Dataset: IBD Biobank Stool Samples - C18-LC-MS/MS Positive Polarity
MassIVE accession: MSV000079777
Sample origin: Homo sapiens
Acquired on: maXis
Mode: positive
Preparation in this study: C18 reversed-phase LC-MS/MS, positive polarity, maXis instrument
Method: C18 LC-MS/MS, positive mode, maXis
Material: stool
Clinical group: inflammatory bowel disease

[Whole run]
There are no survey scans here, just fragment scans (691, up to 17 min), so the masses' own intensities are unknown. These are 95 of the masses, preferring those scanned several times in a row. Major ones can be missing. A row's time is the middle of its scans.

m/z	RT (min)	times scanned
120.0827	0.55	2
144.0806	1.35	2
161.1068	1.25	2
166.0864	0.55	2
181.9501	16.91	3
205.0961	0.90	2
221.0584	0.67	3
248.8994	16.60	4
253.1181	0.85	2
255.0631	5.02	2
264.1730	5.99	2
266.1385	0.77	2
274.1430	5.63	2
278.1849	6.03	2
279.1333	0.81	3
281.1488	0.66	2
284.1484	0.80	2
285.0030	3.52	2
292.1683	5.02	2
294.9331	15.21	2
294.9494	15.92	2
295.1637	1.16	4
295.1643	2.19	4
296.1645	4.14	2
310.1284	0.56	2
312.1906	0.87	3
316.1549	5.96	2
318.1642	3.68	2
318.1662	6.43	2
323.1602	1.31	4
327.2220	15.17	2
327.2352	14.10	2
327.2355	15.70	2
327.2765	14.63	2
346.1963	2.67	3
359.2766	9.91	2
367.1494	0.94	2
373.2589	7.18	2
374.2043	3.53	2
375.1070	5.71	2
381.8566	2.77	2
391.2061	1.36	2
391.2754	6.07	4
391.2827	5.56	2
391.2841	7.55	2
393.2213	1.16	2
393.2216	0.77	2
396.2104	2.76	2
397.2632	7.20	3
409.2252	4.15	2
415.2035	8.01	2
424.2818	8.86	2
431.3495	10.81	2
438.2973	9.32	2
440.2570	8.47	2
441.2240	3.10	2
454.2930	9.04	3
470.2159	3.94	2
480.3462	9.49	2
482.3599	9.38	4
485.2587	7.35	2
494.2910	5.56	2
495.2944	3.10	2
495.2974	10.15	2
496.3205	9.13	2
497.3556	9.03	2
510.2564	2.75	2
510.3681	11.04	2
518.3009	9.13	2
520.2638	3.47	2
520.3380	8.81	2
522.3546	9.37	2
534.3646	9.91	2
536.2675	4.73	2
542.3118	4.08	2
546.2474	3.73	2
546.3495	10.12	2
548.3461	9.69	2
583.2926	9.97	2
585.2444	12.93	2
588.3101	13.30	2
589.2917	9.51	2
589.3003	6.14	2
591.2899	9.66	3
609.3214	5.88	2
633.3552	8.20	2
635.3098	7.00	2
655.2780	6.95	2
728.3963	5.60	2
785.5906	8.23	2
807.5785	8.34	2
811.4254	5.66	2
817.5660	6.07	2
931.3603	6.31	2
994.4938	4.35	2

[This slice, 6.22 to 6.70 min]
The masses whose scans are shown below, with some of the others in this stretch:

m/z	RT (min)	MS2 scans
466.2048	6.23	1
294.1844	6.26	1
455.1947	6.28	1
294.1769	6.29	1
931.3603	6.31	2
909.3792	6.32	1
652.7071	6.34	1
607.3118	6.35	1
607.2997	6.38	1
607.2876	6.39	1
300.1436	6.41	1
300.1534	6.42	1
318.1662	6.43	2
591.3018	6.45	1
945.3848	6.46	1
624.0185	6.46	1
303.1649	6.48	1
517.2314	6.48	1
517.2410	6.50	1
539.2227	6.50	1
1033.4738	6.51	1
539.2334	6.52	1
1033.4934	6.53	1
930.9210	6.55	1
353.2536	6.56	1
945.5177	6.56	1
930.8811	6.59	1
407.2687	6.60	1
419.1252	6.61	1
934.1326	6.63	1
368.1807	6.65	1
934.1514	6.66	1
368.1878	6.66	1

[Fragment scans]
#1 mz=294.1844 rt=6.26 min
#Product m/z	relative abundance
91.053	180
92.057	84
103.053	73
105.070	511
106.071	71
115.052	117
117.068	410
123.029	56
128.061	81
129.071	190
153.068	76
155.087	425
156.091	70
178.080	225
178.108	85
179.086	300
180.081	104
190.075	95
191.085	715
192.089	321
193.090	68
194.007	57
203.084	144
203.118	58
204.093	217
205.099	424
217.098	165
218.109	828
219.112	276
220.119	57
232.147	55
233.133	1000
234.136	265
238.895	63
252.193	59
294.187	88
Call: Likely Amitriptylinoxide, C[N+](C)([O-])CCC=C1c2ccccc2CCc2ccccc21 (C20H23NO, [M+H]+). (p = 0.77). Likely class: Dibenzocycloheptenes.
Ranked candidates for C20H23NO [M+H]+: Amitriptylinoxide, C[N+](C)([O-])CCC=C1c2ccccc2CCc2ccccc21: 0.77; OCCNCCC=C1c2ccccc2CCc2ccccc21 (in silico): 0.03; none of these: 0.20
Fragment ions: 294.187: precursor; 233.133: C18H17+ (*CCC=C1c2ccccc2CCc2ccccc21); 218.109: C17H14+•; 217.098: C17H13+; 205.099: C16H13+ (*C=C1c2ccccc2CCc2ccccc21); 204.093: C16H12+•; 191.085: C15H11+; 180.081: C13H10N+; 153.068: C12H9+; 115.052: C9H7+; 105.070: C8H9+; 103.053: C8H7+; 91.053: C7H7+ benzyl/tropylium

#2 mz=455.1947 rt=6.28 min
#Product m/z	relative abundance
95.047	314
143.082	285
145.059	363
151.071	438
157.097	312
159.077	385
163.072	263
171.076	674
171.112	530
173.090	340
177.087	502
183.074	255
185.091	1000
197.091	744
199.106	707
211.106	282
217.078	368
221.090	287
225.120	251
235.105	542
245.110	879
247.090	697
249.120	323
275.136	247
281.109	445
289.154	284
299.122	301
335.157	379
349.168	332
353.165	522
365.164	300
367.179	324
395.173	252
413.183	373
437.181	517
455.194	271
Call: Precursor loses H2O to 437.181, C2H2O to 413.183, C2H4O2 to 395.173. Fragments with one fitting formula: 145.059 C5H9N2O3+. Ranked ion formulas (unconfirmed): C20H31N4O6S+ 0.17. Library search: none.

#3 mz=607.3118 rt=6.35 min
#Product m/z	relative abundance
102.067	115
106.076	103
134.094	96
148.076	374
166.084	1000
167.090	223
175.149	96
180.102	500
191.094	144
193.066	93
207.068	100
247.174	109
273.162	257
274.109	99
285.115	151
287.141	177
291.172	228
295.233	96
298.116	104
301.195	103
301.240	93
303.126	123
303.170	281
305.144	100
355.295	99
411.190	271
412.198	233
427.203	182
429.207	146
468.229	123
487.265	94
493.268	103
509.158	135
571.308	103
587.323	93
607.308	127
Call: Ion formula probably C33H43N4O7+. (p = 0.84). Likely class: Tetrapyrroles and derivatives. A better scan would help confirm this.
Fragment ions: 607.308: precursor; 493.268: C29H37N2O5+; 468.229: C31H32O4+•; 412.198: C26H26N3O2+; 411.190: C23H27N2O5+; 305.144: C11H21N4O6+; 303.170: C17H23N2O3+; 303.126: C11H19N4O6+; 301.195: C23H25+; 298.116: C16H16N3O3+; 295.233: C12H31N4O4+; 291.172: C21H23O+; 287.141: C21H19O+; 285.115: C20H15NO+•; 273.162: C21H21+; 247.174: C10H23N4O3+; 191.094: C11H13NO2+•; 180.102: C10H14NO2+; 106.076: C8H10+•

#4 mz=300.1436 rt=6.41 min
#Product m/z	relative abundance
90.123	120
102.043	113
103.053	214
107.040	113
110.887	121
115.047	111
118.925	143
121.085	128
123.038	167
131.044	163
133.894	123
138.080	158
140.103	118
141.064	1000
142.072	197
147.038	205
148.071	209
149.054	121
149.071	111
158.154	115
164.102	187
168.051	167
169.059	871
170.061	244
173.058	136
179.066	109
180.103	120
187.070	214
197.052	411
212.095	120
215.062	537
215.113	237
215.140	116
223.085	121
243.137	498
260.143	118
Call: Fragments with one fitting formula: 158.154 C9H20NO+, 121.085 C5H13O3+. No confident formula. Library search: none.

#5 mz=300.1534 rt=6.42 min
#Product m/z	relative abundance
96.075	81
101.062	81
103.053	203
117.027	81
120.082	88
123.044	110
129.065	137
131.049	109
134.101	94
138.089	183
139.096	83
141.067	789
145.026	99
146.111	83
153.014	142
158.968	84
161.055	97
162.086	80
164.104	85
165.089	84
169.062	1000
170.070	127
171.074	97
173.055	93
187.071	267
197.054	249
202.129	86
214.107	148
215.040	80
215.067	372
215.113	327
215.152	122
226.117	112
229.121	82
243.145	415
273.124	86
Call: Fragments with one fitting formula: 129.065 C5H9N2O2+, 123.044 C7H7O2+. No confident formula. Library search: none.

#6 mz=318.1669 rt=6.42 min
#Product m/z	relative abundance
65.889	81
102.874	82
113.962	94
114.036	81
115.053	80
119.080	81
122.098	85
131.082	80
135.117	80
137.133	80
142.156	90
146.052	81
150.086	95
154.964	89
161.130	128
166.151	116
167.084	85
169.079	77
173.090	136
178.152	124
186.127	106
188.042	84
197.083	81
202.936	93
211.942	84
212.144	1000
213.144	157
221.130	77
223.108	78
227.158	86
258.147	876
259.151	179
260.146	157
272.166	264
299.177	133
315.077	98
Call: Fragments with one fitting formula: 137.133 C10H17+, 135.117 C10H15+, 119.080 C4H11N2O2+, 115.053 C9H7+. No confident formula. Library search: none.

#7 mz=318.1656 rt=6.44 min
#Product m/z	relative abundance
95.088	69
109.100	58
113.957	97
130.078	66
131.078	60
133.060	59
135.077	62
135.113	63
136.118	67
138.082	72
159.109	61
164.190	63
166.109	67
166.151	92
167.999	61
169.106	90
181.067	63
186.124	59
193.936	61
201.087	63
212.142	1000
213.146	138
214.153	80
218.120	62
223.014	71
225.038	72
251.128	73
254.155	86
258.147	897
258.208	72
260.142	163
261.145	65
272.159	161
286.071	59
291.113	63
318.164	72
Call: Ion formula probably C13H24N3O6+.

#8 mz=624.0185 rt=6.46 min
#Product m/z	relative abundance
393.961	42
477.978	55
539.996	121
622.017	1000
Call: Likely inorganic or metal-containing ion. (p = 0.80)

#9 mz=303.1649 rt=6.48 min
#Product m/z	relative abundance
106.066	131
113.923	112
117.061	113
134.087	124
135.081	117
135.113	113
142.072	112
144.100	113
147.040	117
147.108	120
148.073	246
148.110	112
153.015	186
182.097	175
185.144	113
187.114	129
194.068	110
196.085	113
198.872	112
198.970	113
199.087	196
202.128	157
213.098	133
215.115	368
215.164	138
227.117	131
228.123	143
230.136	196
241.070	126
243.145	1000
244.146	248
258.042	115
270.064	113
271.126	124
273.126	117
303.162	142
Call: Fragments with one fitting formula: 106.066 C7H8N+. No confident formula. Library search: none.

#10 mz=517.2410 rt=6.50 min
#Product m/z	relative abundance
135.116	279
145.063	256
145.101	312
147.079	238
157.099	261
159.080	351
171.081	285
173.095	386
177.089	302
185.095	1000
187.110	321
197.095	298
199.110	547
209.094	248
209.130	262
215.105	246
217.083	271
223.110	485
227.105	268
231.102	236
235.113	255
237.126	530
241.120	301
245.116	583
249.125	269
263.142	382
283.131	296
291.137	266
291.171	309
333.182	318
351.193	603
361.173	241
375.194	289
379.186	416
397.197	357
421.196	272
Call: Ion C28H37O9+, likely [M+H]+ of C28H36O9; structure open. (p = 0.93).
Fragment ions: 421.196: C26H29O5+; 397.197: C24H29O5+; 379.186: C24H27O4+; 375.194: C25H27O3+; 351.193: C23H27O3+; 333.182: C23H25O2+; 291.171: C21H23O+; 291.137: C20H19O2+; 283.131: C18H19O3+; 263.142: C19H19O+; 249.125: C18H17O+; 245.116: C15H17O3+; 241.120: C16H17O2+; 237.126: C17H17O+; 231.102: C14H15O3+; 227.105: C15H15O2+; 223.110: C16H15O+; 217.083: C13H13O3+; 215.105: C14H15O2+; 209.130: C16H17+; 209.094: C15H13O+; 199.110: C14H15O+; 197.095: C14H13O+; 187.110: C13H15O+; 185.095: C13H13O+; 173.095: C12H13O+; 171.081: C12H11O+; 159.080: C11H11O+; 147.079: C10H11O+; 145.101: C11H13+; 135.116: C10H15+

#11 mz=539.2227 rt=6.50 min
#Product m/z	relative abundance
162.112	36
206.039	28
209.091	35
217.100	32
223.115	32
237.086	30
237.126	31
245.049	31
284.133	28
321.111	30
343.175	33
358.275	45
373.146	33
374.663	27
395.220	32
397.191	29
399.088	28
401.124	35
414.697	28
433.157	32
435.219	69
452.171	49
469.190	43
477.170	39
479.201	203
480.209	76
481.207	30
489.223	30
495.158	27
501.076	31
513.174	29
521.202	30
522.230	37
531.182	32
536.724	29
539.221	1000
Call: Comes out with scan 10, and together they fit one molecule, C28H36O9, as [M+H]+ there and [M+Na]+ here. So this ion is probably C28H36NaO9+.

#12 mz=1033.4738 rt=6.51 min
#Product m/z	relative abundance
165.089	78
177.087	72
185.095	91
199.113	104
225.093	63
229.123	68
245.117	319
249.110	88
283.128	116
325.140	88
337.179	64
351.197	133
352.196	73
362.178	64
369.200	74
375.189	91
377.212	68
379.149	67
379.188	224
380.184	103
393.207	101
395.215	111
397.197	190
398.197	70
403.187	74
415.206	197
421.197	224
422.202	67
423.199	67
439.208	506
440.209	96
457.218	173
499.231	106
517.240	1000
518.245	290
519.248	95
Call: Elutes with scan 10, and the two masses fit one molecule, C28H36O9, as [M+H]+ there and [2M+H]+ here. That would make the ion C56H73O18+.
Fragment ions: 517.240: C28H37O9+; 499.231: C28H35O8+; 457.218: C26H33O7+; 439.208: C26H31O6+; 423.199: C22H31O8+; 421.197: C26H29O5+; 403.187: C26H27O4+; 397.197: C24H29O5+; 393.207: C18H33O9+; 379.188: C24H27O4+; 379.149: C30H19+; 377.212: C18H33O8+; 351.197: C16H31O8+; 337.179: C22H25O3+; 325.140: C20H21O4+; 249.110: C14H17O4+; 245.117: C15H17O3+; 185.095: C13H13O+

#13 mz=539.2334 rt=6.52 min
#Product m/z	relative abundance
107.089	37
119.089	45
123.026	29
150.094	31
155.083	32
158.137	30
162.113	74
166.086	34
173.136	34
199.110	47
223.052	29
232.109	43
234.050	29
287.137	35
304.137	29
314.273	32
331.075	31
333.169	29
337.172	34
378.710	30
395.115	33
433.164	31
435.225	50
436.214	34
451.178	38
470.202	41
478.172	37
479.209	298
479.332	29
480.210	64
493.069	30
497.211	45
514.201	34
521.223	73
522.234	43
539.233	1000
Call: Precursor loses H2O to 521.223, C2H4O2 to 479.209. No confident formula. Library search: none.

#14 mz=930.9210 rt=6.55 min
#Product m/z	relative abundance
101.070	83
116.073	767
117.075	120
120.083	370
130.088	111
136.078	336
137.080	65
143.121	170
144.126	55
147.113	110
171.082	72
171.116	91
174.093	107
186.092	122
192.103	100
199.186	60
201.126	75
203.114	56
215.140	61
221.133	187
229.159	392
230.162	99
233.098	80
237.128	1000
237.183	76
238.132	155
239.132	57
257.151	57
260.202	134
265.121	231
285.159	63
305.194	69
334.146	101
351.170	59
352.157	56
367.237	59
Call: Fragments with one fitting formula: 171.116 C13H15+, 101.070 C4H9N2O+. No confident formula. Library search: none.

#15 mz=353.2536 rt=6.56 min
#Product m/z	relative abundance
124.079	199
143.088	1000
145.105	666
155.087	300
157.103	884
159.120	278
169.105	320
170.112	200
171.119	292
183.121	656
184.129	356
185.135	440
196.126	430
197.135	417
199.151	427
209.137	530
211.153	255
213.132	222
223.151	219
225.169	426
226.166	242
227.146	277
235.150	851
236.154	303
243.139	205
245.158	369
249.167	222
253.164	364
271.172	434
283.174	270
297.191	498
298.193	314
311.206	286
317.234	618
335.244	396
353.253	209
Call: Precursor loses H2O to 335.244, C3H6 to 311.206, C4H8 to 297.191. No confident formula. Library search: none.

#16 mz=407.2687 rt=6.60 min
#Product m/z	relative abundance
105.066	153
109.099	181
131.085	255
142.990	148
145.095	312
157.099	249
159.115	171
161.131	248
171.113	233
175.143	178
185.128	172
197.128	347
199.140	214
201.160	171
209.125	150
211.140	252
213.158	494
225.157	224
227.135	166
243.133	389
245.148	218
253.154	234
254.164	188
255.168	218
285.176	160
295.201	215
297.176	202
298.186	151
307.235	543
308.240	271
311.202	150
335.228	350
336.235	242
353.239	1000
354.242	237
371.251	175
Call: Fragments with one fitting formula: 145.095 C6H13N2O2+, 131.085 C10H11+. No confident formula. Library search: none.

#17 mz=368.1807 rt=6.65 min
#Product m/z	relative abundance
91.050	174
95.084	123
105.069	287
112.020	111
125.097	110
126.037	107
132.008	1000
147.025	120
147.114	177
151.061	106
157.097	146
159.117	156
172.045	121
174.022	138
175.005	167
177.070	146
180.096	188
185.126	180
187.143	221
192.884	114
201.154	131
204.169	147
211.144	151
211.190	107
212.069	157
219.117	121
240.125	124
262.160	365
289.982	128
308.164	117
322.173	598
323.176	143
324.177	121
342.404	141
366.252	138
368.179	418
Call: Precursor loses CH2O2 to 322.173. Fragments with one fitting formula: 159.117 C12H15+, 125.097 C8H13O+. No confident formula. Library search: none.

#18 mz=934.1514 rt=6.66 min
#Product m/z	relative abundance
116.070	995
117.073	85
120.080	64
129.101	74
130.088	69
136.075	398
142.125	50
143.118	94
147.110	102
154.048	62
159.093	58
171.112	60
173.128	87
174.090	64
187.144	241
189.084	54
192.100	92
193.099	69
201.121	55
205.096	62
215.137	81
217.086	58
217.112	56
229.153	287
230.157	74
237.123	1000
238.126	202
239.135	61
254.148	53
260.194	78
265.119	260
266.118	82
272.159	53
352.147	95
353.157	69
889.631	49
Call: Fragments with one fitting formula: 120.080 C8H10N+, 116.070 C5H10NO2+. No confident formula. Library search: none.

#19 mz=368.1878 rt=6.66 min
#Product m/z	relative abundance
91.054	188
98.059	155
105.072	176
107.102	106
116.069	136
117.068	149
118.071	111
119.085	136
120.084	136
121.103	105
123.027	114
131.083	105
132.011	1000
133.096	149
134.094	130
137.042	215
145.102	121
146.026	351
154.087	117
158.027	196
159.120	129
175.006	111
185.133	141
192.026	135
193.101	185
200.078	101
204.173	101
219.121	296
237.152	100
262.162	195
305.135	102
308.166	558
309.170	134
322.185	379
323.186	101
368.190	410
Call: Ion C19H30NO4S+, likely [M+H]+ of C19H29NO4S; structure open. (p = 0.84).
Fragment ions: 368.190: precursor; 308.166: C17H26NO2S+; 262.162: C16H24NS+; 237.152: C11H25O3S+; 204.173: C14H22N+; 193.101: C15H13+; 175.006: C6H7O4S+; 159.120: C9H19S+; 146.026: C5H8NO2S+; 137.042: C8H9S+; 132.011: C4H6NO2S+; 120.084: C5H14NS+; 119.085: C9H11+; 116.069: C5H10NO2+; 105.072: C5H13S+; 98.059: C5H8NO+; 91.054: C7H7+

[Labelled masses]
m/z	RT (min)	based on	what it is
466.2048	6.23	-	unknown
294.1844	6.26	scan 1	likely Amitriptylinoxide, C20H23NO [M+H]+
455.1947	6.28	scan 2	unknown
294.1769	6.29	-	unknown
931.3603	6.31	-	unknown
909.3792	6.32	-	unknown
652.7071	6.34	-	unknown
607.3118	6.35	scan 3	tentatively C33H43N4O7+
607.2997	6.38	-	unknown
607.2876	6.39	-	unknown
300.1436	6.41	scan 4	unknown
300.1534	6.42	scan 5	unknown
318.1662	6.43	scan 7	tentatively C13H24N3O6+
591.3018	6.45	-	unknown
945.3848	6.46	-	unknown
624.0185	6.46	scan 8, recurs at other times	probably an inorganic or metal-containing ion (perhaps background, or a peak's tail)
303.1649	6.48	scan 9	unknown
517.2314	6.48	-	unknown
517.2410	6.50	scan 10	probably C28H36O9 [M+H]+
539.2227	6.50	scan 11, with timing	probably [M+Na]+ of the molecule that gives 517.2410 (C28H36O9)
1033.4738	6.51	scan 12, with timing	probably [2M+H]+ of the molecule that gives 517.2410 (C28H36O9)
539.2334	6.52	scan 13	unknown
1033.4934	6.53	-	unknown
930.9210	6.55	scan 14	unknown
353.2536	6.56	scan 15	unknown
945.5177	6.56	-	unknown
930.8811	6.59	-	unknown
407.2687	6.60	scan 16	unknown
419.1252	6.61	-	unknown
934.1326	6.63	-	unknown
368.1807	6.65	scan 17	unknown
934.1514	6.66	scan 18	unknown
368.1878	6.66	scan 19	probably C19H29NO4S [M+H]+

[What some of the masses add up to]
- At 6.50 min, 3 masses probably come from one molecule, C28H36O9: 517.2410 [M+H]+, 539.2227 [M+Na]+ and 1033.4738 [2M+H]+.